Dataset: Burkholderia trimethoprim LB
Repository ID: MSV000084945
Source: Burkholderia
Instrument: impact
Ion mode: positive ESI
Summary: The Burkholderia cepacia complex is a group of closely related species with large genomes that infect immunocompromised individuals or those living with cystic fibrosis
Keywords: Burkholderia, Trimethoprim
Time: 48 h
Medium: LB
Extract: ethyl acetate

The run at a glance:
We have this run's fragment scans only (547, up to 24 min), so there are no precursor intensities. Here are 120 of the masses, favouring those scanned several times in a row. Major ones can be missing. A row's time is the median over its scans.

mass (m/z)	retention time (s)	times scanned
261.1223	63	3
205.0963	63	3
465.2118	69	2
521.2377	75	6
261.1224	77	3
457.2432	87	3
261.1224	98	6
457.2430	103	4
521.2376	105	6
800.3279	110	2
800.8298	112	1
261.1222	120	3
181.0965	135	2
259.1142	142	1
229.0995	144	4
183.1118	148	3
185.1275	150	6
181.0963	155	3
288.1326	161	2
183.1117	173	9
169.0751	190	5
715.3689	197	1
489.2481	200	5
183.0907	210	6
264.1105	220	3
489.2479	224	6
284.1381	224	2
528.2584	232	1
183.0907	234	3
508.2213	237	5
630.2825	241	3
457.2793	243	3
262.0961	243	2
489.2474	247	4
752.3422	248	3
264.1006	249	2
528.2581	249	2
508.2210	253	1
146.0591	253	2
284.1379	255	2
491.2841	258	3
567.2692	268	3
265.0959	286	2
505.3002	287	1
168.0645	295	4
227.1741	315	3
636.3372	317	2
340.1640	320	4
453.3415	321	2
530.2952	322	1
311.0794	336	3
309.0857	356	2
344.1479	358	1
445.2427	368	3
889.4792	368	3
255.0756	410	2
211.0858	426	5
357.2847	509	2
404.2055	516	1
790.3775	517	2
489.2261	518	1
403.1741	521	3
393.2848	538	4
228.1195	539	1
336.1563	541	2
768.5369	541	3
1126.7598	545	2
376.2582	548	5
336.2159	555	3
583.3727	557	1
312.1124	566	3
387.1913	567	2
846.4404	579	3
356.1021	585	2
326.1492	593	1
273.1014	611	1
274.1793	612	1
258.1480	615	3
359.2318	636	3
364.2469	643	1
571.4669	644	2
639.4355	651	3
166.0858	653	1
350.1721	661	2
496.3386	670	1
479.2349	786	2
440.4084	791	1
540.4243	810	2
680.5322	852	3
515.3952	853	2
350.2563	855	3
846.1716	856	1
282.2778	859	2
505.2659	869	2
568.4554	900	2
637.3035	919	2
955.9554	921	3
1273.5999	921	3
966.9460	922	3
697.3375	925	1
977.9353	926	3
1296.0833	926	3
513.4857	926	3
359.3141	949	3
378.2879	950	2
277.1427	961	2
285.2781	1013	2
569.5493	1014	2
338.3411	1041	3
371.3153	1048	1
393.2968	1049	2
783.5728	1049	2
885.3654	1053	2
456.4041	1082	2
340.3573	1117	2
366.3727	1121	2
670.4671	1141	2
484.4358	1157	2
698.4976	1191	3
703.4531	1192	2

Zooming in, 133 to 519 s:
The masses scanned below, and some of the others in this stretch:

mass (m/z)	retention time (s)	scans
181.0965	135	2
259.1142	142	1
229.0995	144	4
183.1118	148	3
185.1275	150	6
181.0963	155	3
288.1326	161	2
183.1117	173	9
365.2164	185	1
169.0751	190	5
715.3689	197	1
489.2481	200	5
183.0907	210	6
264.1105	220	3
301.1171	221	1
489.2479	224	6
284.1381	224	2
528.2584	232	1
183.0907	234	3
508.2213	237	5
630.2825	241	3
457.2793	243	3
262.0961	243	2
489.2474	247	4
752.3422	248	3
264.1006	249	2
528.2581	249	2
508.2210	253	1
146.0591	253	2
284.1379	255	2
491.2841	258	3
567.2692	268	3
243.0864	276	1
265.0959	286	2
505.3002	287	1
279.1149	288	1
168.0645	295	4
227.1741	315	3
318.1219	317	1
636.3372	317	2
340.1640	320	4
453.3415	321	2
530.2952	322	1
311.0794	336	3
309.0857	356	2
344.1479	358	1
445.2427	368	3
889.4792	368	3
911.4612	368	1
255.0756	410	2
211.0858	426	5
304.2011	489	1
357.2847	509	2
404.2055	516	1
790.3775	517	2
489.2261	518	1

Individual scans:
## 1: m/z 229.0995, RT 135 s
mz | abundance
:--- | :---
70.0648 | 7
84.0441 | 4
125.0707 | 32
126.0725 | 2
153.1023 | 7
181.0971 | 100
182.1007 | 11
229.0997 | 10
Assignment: [M+H]+ of C10H16N2O2S; a weak lead is cyclo(methionylpropyl), CSCCC1NC(=O)C2CCCN2C1=O or something close to it.
Annotated peaks:
- 229.0997: C10H17N2O2S+ (precursor)
- 181.0971: C9H13N2O2+
- 153.1023: C8H13N2O+
- 125.0707: C6H9N2O+
- 70.0648: C4H8N+

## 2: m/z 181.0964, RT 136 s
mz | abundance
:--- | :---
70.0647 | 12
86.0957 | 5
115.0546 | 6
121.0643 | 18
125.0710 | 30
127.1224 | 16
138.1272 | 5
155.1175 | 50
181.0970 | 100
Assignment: Composition C9H13N2O2+; not identified further. May be an in-source fragment.

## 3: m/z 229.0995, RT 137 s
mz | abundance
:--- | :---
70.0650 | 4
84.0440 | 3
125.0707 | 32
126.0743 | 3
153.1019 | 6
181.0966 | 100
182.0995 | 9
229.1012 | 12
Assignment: [M+H]+ of C10H16N2O2S; a weak lead is cyclo(methionylpropyl), CSCCC1NC(=O)C2CCCN2C1=O or something close to it.
Annotated peaks:
- 229.1012: C10H17N2O2S+ (precursor)
- 181.0966: C9H13N2O2+
- 153.1019: C8H13N2O+
- 125.0707: C6H9N2O+
- 70.0650: C4H8N+

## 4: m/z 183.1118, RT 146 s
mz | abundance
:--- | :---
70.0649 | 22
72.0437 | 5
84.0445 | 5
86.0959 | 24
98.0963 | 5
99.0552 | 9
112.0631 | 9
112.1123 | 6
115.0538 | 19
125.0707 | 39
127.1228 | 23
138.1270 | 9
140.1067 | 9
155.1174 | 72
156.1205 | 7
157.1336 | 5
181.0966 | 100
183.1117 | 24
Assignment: Likely formula C9H14N2O2 ([M+H]+, ion C9H15N2O2+).
Annotated peaks:
- 183.1117: C9H15N2O2+ (precursor)
- 155.1174: C8H15N2O+
- 140.1067: C8H14NO+
- 127.1228: C7H15N2+
- 125.0707: C6H9N2O+
- 112.1123: C7H14N+
- 99.0552: C4H7N2O+
- 98.0963: C6H12N+
- 86.0959: C5H12N+
- 84.0445: C4H6NO+
- 72.0437: C3H6NO+
- 70.0649: C4H8N+

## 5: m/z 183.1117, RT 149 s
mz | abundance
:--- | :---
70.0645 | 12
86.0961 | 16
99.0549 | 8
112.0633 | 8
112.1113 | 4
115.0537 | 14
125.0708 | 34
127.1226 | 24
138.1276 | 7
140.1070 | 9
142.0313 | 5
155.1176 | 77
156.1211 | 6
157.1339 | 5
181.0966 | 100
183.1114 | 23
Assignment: Likely formula C9H14N2O2 ([M+H]+, ion C9H15N2O2+).
Annotated peaks:
- 183.1114: C9H15N2O2+ (precursor)
- 155.1176: C8H15N2O+
- 140.1070: C8H14NO+
- 127.1226: C7H15N2+
- 125.0708: C6H9N2O+
- 112.1113: C7H14N+
- 99.0549: C4H7N2O+
- 86.0961: C5H12N+
- 70.0645: C4H8N+

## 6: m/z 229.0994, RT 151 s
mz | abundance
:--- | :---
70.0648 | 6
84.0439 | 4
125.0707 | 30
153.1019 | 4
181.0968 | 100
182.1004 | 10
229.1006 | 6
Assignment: [M+H]+ of C10H16N2O2S; a weak lead is cyclo(methionylpropyl), CSCCC1NC(=O)C2CCCN2C1=O or something close to it.
Annotated peaks:
- 229.1006: C10H17N2O2S+ (precursor)
- 181.0968: C9H13N2O2+
- 153.1019: C8H13N2O+
- 125.0707: C6H9N2O+
- 70.0648: C4H8N+

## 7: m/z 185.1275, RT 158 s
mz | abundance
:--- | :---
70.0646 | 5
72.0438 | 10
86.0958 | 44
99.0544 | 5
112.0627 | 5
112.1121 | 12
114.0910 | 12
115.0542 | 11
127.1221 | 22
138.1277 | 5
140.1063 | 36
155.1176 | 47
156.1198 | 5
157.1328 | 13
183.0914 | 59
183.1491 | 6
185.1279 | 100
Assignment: Likely formula C9H16N2O2 ([M+H]+, ion C9H17N2O2+).
Annotated peaks:
- 185.1279: C9H17N2O2+ (precursor)
- 157.1328: C8H17N2O+
- 155.1176: C8H15N2O+
- 140.1063: C8H14NO+
- 127.1221: C7H15N2+
- 114.0910: C6H12NO+
- 112.1121: C7H14N+
- 99.0544: C4H7N2O+
- 86.0958: C5H12N+
- 72.0438: C3H6NO+
- 70.0646: C4H8N+
Structure candidates for C9H16N2O2 [M+H]+, most likely first:
- 3-methyl-6-(2-methylpropyl)piperazine-2,5-dione, CC(C)CC1NC(=O)C(C)NC1=O 26%
- 3-[(2S)-Butan-2-yl]-6-methylpiperazine-2,5-dione, CCC(C)C1NC(=O)C(C)NC1=O 9%
- something else 65%

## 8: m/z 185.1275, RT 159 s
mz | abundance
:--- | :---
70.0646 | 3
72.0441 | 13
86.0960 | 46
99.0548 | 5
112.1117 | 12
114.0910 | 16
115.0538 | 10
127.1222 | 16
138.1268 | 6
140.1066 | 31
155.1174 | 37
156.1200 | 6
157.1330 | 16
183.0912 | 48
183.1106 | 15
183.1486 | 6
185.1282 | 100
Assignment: Likely formula C9H16N2O2 ([M+H]+, ion C9H17N2O2+).
Annotated peaks:
- 185.1282: C9H17N2O2+ (precursor)
- 157.1330: C8H17N2O+
- 155.1174: C8H15N2O+
- 140.1066: C8H14NO+
- 127.1222: C7H15N2+
- 114.0910: C6H12NO+
- 112.1117: C7H14N+
- 99.0548: C4H7N2O+
- 86.0960: C5H12N+
- 72.0441: C3H6NO+
- 70.0646: C4H8N+
Structure candidates for C9H16N2O2 [M+H]+, most likely first:
- 3-methyl-6-(2-methylpropyl)piperazine-2,5-dione, CC(C)CC1NC(=O)C(C)NC1=O 26%
- 3-[(2S)-Butan-2-yl]-6-methylpiperazine-2,5-dione, CCC(C)C1NC(=O)C(C)NC1=O 9%
- something else 65%

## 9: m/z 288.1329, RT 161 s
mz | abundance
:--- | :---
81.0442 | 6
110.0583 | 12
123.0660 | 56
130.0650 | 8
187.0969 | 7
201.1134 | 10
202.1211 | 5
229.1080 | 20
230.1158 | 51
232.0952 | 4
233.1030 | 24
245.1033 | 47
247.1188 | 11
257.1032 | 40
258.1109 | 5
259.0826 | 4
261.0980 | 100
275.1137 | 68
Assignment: Low-mass fragments fit 130.0650 C9H8N+, 81.0442 C4H5N2+. No confident formula. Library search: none.

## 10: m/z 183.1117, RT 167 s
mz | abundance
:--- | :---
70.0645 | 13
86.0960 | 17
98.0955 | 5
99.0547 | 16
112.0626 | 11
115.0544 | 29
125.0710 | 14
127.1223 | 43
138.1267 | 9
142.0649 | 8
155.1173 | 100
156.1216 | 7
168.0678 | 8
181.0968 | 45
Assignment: Likely formula C9H14N2O2 ([M+H]+, ion C9H15N2O2+).
Annotated peaks:
- 155.1173: C8H15N2O+
- 127.1223: C7H15N2+
- 125.0710: C6H9N2O+
- 99.0547: C4H7N2O+
- 98.0955: C6H12N+
- 86.0960: C5H12N+
- 70.0645: C4H8N+
Structure candidates for C9H14N2O2 [M+H]+, most likely first:
- Cyclo(dehydroala-Leu), C=C1NC(=O)C(CC(C)C)NC1=O 25%
- Brevibactin B, CC=C1NC(=O)C(C(C)C)NC1=O 4%
- something else 71%

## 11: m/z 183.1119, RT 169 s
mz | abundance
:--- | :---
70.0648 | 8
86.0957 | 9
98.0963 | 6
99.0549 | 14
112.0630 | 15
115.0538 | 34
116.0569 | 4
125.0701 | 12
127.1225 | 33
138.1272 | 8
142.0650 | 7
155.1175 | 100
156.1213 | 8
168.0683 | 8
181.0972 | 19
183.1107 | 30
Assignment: Likely formula C9H14N2O2 ([M+H]+, ion C9H15N2O2+).
Annotated peaks:
- 183.1107: C9H15N2O2+ (precursor)
- 155.1175: C8H15N2O+
- 127.1225: C7H15N2+
- 125.0701: C6H9N2O+
- 99.0549: C4H7N2O+
- 98.0963: C6H12N+
- 86.0957: C5H12N+
- 70.0648: C4H8N+
Structure candidates for C9H14N2O2 [M+H]+, most likely first:
- Cyclo(dehydroala-Leu), C=C1NC(=O)C(CC(C)C)NC1=O 25%
- Brevibactin B, CC=C1NC(=O)C(C(C)C)NC1=O 4%
- something else 71%

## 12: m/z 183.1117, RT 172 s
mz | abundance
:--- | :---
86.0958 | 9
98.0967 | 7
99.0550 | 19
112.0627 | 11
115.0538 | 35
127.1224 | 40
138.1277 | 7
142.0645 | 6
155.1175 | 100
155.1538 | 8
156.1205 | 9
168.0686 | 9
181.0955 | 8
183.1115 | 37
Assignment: Likely formula C9H14N2O2 ([M+H]+, ion C9H15N2O2+).
Annotated peaks:
- 183.1115: C9H15N2O2+ (precursor)
- 155.1175: C8H15N2O+
- 127.1224: C7H15N2+
- 99.0550: C4H7N2O+
- 98.0967: C6H12N+
- 86.0958: C5H12N+
Structure candidates for C9H14N2O2 [M+H]+, most likely first:
- Cyclo(dehydroala-Leu), C=C1NC(=O)C(CC(C)C)NC1=O 25%
- Brevibactin B, CC=C1NC(=O)C(C(C)C)NC1=O 4%
- something else 71%

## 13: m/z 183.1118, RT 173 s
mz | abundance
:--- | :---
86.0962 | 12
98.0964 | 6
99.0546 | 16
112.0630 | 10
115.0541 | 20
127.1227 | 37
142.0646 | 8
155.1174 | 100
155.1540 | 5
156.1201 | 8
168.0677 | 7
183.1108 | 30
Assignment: Likely formula C9H14N2O2 ([M+H]+, ion C9H15N2O2+).
Annotated peaks:
- 183.1108: C9H15N2O2+ (precursor)
- 155.1174: C8H15N2O+
- 127.1227: C7H15N2+
- 99.0546: C4H7N2O+
- 98.0964: C6H12N+
- 86.0962: C5H12N+
Structure candidates for C9H14N2O2 [M+H]+, most likely first:
- Cyclo(dehydroala-Leu), C=C1NC(=O)C(CC(C)C)NC1=O 25%
- Brevibactin B, CC=C1NC(=O)C(C(C)C)NC1=O 4%
- something else 71%

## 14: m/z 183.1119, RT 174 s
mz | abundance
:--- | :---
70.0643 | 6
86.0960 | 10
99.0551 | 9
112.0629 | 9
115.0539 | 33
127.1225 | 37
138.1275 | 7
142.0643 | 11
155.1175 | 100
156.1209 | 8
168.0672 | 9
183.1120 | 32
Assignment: Likely formula C9H14N2O2 ([M+H]+, ion C9H15N2O2+).
Annotated peaks:
- 183.1120: C9H15N2O2+ (precursor)
- 155.1175: C8H15N2O+
- 127.1225: C7H15N2+
- 99.0551: C4H7N2O+
- 86.0960: C5H12N+
- 70.0643: C4H8N+
Structure candidates for C9H14N2O2 [M+H]+, most likely first:
- Cyclo(dehydroala-Leu), C=C1NC(=O)C(CC(C)C)NC1=O 25%
- Brevibactin B, CC=C1NC(=O)C(C(C)C)NC1=O 4%
- something else 71%

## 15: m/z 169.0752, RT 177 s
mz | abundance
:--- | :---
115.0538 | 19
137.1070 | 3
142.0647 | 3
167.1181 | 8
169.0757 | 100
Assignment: [M+H]+ of C11H8N2; best candidate, uncertain: Norharman, c1ccc2c(c1)[nH]c1cnccc12.
Annotated peaks:
- 169.0757: C11H9N2+ (precursor)
- 142.0647: C10H8N+
- 115.0538: C9H7+
Structure candidates for C11H8N2 [M+H]+, most likely first:
- Norharman, c1ccc2c(c1)[nH]c1cnccc12 54%
- 5-Carboline, c1ccc2c(c1)[nH]c1ccncc12 4%
- something else 42%

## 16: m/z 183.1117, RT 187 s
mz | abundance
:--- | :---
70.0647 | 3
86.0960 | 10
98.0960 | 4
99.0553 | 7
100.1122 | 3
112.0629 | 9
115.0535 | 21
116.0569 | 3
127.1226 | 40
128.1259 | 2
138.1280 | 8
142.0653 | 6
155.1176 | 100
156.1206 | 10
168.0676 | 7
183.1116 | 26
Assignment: Likely formula C9H14N2O2 ([M+H]+, ion C9H15N2O2+).
Annotated peaks:
- 183.1116: C9H15N2O2+ (precursor)
- 155.1176: C8H15N2O+
- 127.1226: C7H15N2+
- 99.0553: C4H7N2O+
- 86.0960: C5H12N+
Structure candidates for C9H14N2O2 [M+H]+, most likely first:
- Cyclo(dehydroala-Leu), C=C1NC(=O)C(CC(C)C)NC1=O 25%
- Brevibactin B, CC=C1NC(=O)C(C(C)C)NC1=O 4%
- something else 71%

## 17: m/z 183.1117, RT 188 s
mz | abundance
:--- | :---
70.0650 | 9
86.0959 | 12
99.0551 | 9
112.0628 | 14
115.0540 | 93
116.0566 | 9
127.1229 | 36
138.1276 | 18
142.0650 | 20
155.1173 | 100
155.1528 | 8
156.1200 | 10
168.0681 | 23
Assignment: Likely formula C9H14N2O2 ([M+H]+, ion C9H15N2O2+).

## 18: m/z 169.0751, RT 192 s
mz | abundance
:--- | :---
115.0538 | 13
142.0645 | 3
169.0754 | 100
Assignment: [M+H]+ of C11H8N2; best candidate, uncertain: Norharman, c1ccc2c(c1)[nH]c1cnccc12.
Annotated peaks:
- 169.0754: C11H9N2+ (precursor)
- 142.0645: C10H8N+
- 115.0538: C9H7+
Structure candidates for C11H8N2 [M+H]+, most likely first:
- Norharman, c1ccc2c(c1)[nH]c1cnccc12 54%
- 5-Carboline, c1ccc2c(c1)[nH]c1ccncc12 4%
- something else 42%

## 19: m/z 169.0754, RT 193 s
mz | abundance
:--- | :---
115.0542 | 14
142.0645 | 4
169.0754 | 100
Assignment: [M+H]+ of C11H8N2; best candidate, uncertain: Norharman, c1ccc2c(c1)[nH]c1cnccc12.
Annotated peaks:
- 169.0754: C11H9N2+ (precursor)
- 142.0645: C10H8N+
- 115.0542: C9H7+
Structure candidates for C11H8N2 [M+H]+, most likely first:
- Norharman, c1ccc2c(c1)[nH]c1cnccc12 54%
- 5-Carboline, c1ccc2c(c1)[nH]c1ccncc12 4%
- something else 42%

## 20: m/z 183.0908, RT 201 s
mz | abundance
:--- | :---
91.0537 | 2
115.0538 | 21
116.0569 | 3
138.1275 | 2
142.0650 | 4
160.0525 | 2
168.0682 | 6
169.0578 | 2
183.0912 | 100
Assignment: [M+H]+ of C12H10N2, probably Harman, Cc1nccc2c1[nH]c1ccccc12.
Annotated peaks:
- 183.0912: C12H11N2+ (precursor)
- 168.0682: C11H8N2+•
- 142.0650: C10H8N+
- 115.0538: C9H7+
- 91.0537: C7H7+
Structure candidates for C12H10N2 [M+H]+, most likely first:
- Harman, Cc1nccc2c1[nH]c1ccccc12 90%
- something else 10%

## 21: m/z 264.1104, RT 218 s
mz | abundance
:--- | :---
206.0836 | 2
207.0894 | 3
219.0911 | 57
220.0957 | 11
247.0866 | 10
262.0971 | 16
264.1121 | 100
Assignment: Best ion formula, uncertain: C16H14N3O+. This scan alone may not settle the call.
Annotated peaks:
- 264.1121: C16H14N3O+ (precursor)
- 247.0866: C16H11N2O+
- 219.0911: C15H11N2+

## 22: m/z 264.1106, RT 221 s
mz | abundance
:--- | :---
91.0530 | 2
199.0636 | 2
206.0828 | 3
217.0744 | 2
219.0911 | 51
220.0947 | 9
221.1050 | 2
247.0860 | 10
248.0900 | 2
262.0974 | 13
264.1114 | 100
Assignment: Best ion formula, uncertain: C16H14N3O+.
Annotated peaks:
- 264.1114: C16H14N3O+ (precursor)
- 247.0860: C16H11N2O+
- 219.0911: C15H11N2+
- 217.0744: C15H9N2+

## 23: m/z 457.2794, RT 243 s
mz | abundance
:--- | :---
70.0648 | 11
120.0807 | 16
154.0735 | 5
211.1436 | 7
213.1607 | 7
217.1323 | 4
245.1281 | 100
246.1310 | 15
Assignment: Low-mass fragments fit 120.0807 C8H10N+, 70.0648 C4H8N+. Often a marker: 120.0807 (phenylalanine immonium); isomers are possible. Tentative formulas, best first: C25H37N4O4+, score 0.21. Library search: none.

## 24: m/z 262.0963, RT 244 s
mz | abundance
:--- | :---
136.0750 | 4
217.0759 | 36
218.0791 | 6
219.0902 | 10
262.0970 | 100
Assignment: [M+H]+ of C16H11N3O; best candidate, uncertain: 10H-indolo[3,2-b]quinoline-11-carboxamide, NC(=O)c1c2ccccc2nc2c1[nH]c1ccccc12.
Annotated peaks:
- 262.0970: C16H12N3O+ (precursor)
- 219.0902: C15H11N2+
- 217.0759: C15H9N2+
Structure candidates for C16H11N3O [M+H]+, most likely first:
- 10H-indolo[3,2-b]quinoline-11-carboxamide, NC(=O)c1c2ccccc2nc2c1[nH]c1ccccc12 64%
- something else 36%

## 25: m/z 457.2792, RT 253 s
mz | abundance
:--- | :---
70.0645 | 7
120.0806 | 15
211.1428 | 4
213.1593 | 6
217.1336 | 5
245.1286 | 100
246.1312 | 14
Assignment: Low-mass fragments fit 120.0806 C8H10N+, 70.0645 C4H8N+. Tentative formulas, best first: C25H37N4O4+, score 0.22. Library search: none.

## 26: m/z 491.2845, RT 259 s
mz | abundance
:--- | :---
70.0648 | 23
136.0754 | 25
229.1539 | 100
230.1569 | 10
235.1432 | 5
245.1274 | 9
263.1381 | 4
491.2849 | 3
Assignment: [M+H]+ of C25H38N4O6; a weak lead is tyrosyl-l-valyl-l-prolyl-l-leucine, CC(C)CC(NC(=O)C1CCCN1C(=O)C(NC(=O)C(N)Cc1ccc(O)cc1)C(C)C)C(=O)O or something close to it.
Annotated peaks:
- 491.2849: C25H39N4O6+ (precursor)
- 245.1274: C14H17N2O2+
- 235.1432: C13H19N2O2+
- 229.1539: C11H21N2O3+
- 136.0754: C8H10NO+
- 70.0648: C4H8N+
Structure candidates for C25H38N4O6 [M+H]+, most likely first:
- tyrosyl-l-valyl-l-prolyl-l-leucine, CC(C)CC(NC(=O)C1CCCN1C(=O)C(NC(=O)C(N)Cc1ccc(O)cc1)C(C)C)C(=O)O 27%
- CCC(C)C(NC(=O)C1CCCN1C(=O)C(NC(=O)C(N)Cc1ccc(O)cc1)C(C)C)C(=O)O (in silico) 4%
- something else 69%

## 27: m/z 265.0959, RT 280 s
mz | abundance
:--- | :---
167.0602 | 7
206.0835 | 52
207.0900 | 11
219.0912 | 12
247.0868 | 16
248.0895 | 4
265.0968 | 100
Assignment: [M+H]+ of C16H12N2O2, probably Perlolyrine, OCc1ccc(-c2nccc3c2[nH]c2ccccc23)o1.
Annotated peaks:
- 265.0968: C16H13N2O2+ (precursor)
- 247.0868: C16H11N2O+
- 219.0912: C15H11N2+
- 206.0835: C14H10N2+•
- 167.0602: C11H7N2+ (piece *c1nccc2c1[nH]c1ccccc12)
Structure candidates for C16H12N2O2 [M+H]+, most likely first:
- Perlolyrine, OCc1ccc(-c2nccc3c2[nH]c2ccccc23)o1 74%
- something else 26%

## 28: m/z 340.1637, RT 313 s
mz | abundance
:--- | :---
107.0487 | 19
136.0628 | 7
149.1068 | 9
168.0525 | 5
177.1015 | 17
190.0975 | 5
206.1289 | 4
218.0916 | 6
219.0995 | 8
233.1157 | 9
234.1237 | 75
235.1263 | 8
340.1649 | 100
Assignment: Likely formula C19H21N3O3 ([M+H]+, ion C19H22N3O3+). This scan alone may not settle the call.
Annotated peaks:
- 340.1649: C19H22N3O3+ (precursor)
- 234.1237: C12H16N3O2+
- 233.1157: C14H17O3+
- 219.0995: C11H13N3O2+•
- 218.0916: C11H12N3O2+
- 206.1289: C11H16N3O+
- 190.0975: C10H12N3O+
- 177.1015: C10H13N2O+
- 149.1068: C9H13N2+
- 107.0487: C7H7O+

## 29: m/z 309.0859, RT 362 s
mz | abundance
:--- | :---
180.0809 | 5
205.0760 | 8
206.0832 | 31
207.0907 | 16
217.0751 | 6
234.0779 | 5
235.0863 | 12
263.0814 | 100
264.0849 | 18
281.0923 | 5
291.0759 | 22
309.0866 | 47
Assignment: [M+H]+ of C17H12N2O4, probably Flazin, O=C(O)c1cc2c([nH]c3ccccc32)c(-c2ccc(CO)o2)n1. Likely class: Harmala alkaloids.
Annotated peaks:
- 309.0866: C17H13N2O4+ (precursor)
- 291.0759: C17H11N2O3+
- 281.0923: C16H13N2O3+
- 263.0814: C16H11N2O2+
- 235.0863: C15H11N2O+
- 217.0751: C15H9N2+
- 207.0907: C14H11N2+
- 206.0832: C14H10N2+•
- 205.0760: C14H9N2+
- 180.0809: C13H10N+
Structure candidates for C17H12N2O4 [M+H]+, most likely first:
- Flazin, O=C(O)c1cc2c([nH]c3ccccc32)c(-c2ccc(CO)o2)n1 81%
- something else 19%

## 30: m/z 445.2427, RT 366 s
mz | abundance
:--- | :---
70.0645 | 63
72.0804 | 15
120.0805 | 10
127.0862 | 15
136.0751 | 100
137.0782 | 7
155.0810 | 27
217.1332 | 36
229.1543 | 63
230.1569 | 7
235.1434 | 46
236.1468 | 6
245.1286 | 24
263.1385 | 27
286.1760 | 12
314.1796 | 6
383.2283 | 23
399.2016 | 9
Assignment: Low-mass fragments fit 120.0805 C8H10N+, 72.0804 C4H10N+, 70.0645 C4H8N+. Often a marker: 70.0645 (proline immonium); isomers are possible. Tentative formulas, best first: C23H33N4O5+, score 0.26. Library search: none.

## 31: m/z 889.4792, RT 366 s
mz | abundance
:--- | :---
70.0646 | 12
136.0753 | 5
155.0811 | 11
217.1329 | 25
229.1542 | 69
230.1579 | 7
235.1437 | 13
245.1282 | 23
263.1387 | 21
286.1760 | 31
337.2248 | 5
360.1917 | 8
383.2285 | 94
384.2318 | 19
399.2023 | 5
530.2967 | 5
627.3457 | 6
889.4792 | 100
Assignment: [M+H]+ of C46H64N8O10; a weak lead is CCC(C)C(NC(=O)C1CCCN1C(=O)CNC(=O)C1CCCN1C(=O)C(Cc1ccccc1)NC(=O)C1CCCN1C(=O)C(Cc1ccc(O)cc1)NC(=O)C(N)C(C)C)C(=O)O or something close to it.
Annotated peaks:
- 889.4792: C46H65N8O10+ (precursor)
- 263.1387: C14H19N2O3+
- 245.1282: C14H17N2O2+
- 235.1437: C13H19N2O2+
- 229.1542: C11H21N2O3+
- 217.1329: C13H17N2O+
- 155.0811: C7H11N2O2+
- 136.0753: C8H10NO+
- 70.0646: C4H8N+
Structure candidates for C46H64N8O10 [M+H]+, most likely first:
- CCC(C)C(NC(=O)C1CCCN1C(=O)CNC(=O)C1CCCN1C(=O)C(Cc1ccccc1)NC(=O)C1CCCN1C(=O)C(Cc1ccc(O)cc1)NC(=O)C(N)C(C)C)C(=O)O 38%
- something else 62%

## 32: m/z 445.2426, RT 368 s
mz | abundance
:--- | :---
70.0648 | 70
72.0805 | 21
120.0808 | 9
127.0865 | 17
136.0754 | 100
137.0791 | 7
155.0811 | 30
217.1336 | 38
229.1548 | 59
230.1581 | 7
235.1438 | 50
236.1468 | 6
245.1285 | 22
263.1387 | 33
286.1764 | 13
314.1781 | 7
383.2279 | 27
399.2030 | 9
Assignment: Low-mass fragments fit 136.0754 C8H10NO+, 127.0865 C6H11N2O+, 120.0808 C8H10N+, 72.0805 C4H10N+, 70.0648 C4H8N+. Often a marker: 136.0754 (tyrosine immonium), 70.0648 (proline immonium); isomers are possible. Tentative formulas, best first: C23H33N4O5+, score 0.21. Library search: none.

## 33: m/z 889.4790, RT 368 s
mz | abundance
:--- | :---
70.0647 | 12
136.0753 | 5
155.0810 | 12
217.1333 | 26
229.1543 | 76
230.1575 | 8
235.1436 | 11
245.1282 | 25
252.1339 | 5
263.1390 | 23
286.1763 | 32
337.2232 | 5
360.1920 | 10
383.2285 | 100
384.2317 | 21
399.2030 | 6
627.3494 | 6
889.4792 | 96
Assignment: [M+H]+ of C46H64N8O10; a weak lead is CCC(C)C(NC(=O)C1CCCN1C(=O)CNC(=O)C1CCCN1C(=O)C(Cc1ccccc1)NC(=O)C1CCCN1C(=O)C(Cc1ccc(O)cc1)NC(=O)C(N)C(C)C)C(=O)O or something close to it. Likely class: Carboxylic acids and derivatives.
Annotated peaks:
- 889.4792: C46H65N8O10+ (precursor)
- 337.2232: C17H29N4O3+
- 263.1390: C14H19N2O3+
- 252.1339: C12H18N3O3+
- 245.1282: C14H17N2O2+
- 235.1436: C13H19N2O2+
- 229.1543: C11H21N2O3+
- 217.1333: C13H17N2O+
- 155.0810: C7H11N2O2+
- 136.0753: C8H10NO+
- 70.0647: C4H8N+
Structure candidates for C46H64N8O10 [M+H]+, most likely first:
- CCC(C)C(NC(=O)C1CCCN1C(=O)CNC(=O)C1CCCN1C(=O)C(Cc1ccccc1)NC(=O)C1CCCN1C(=O)C(Cc1ccc(O)cc1)NC(=O)C(N)C(C)C)C(=O)O 38%
- something else 62%

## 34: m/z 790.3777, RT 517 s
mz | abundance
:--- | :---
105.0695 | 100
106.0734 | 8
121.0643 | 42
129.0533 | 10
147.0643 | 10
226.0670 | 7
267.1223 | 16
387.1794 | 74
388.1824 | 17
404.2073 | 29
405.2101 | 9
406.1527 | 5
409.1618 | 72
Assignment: Best ion formula, uncertain: C44H56NO12+. Another ion of the same compound would help confirm this.
Annotated peaks:
- 409.1618: C24H25O6+
- 404.2073: C22H30NO6+
- 387.1794: C22H27O6+
- 267.1223: C14H19O5+
- 147.0643: C6H11O4+
- 121.0643: C8H9O+
- 105.0695: C8H9+

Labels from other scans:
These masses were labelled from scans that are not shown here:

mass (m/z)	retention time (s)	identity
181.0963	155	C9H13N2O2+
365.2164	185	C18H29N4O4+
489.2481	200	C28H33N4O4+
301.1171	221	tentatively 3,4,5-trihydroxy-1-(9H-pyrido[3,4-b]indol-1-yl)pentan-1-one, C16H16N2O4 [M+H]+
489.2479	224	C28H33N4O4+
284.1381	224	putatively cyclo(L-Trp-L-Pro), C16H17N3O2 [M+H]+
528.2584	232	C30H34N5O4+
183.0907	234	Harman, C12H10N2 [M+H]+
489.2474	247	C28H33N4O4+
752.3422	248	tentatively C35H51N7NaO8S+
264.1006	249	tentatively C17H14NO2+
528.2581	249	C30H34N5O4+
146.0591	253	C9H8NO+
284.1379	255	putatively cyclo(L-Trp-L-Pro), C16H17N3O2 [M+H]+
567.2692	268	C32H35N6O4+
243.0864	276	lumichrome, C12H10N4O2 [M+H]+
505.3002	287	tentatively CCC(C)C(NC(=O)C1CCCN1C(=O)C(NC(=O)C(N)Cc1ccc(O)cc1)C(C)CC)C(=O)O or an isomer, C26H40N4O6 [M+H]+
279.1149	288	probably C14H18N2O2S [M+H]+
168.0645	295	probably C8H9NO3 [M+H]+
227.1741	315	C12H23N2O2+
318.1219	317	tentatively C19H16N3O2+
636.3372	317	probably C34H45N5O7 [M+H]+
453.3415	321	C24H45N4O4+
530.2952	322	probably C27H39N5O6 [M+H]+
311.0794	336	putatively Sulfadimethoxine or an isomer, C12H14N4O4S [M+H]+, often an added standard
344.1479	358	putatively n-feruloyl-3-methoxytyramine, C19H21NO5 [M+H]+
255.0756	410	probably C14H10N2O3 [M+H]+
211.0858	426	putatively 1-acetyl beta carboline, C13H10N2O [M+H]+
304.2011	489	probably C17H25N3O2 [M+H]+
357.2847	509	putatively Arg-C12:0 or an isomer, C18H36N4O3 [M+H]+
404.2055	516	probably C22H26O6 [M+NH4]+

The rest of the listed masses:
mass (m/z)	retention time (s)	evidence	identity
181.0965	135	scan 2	probably C9H13N2O2+
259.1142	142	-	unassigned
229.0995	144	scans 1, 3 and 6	tentatively cyclo(methionylpropyl) or an isomer, C10H16N2O2S [M+H]+
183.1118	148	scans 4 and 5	probably C9H14N2O2 [M+H]+
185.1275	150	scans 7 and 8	probably C9H16N2O2 [M+H]+
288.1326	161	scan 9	unassigned
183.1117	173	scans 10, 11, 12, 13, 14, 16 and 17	probably C9H14N2O2 [M+H]+
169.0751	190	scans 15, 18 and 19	tentatively Norharman, C11H8N2 [M+H]+
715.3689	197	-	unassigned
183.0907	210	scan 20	likely Harman, C12H10N2 [M+H]+
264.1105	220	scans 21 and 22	tentatively C16H14N3O+
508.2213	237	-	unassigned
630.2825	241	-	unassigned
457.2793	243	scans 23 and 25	unassigned
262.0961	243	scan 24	tentatively 10H-indolo[3,2-b]quinoline-11-carboxamide, C16H11N3O [M+H]+
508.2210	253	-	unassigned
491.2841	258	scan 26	tentatively tyrosyl-l-valyl-l-prolyl-l-leucine or an isomer, C25H38N4O6 [M+H]+
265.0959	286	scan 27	likely Perlolyrine, C16H12N2O2 [M+H]+
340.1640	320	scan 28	probably C19H21N3O3 [M+H]+
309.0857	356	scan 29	likely Flazin, C17H12N2O4 [M+H]+
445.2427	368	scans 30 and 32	unassigned
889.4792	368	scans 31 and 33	tentatively CCC(C)C(NC(=O)C1CCCN1C(=O)CNC(=O)C1CCCN1C(=O)C(Cc1ccccc1)NC(=O)C1CCCN1C(=O)C(Cc1ccc(O)cc1)NC(=O)C(N)C(C)C)C(=O)O or an isomer, C46H64N8O10 [M+H]+
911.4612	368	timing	probably [M+Na]+ of the molecule that gives 889.4792 (C46H64N8O10)
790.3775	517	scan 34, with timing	probably [2M+NH4]+ of the molecule that gives 404.2055 (C22H26O6)
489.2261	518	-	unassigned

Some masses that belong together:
- At 368 s, 2 masses probably come from one molecule, tentatively CCC(C)C(NC(=O)C1CCCN1C(=O)CNC(=O)C1CCCN1C(=O)C(Cc1ccccc1)NC(=O)C1CCCN1C(=O)C(Cc1ccc(O)cc1)NC(=O)C(N)C(C)C)C(=O)O or an isomer (C46H64N8O10): 889.4792 [M+H]+ and 911.4612 [M+Na]+.
- At 516 s, 2 masses probably come from one molecule, C22H26O6: 404.2055 [M+NH4]+ and 790.3775 [2M+NH4]+.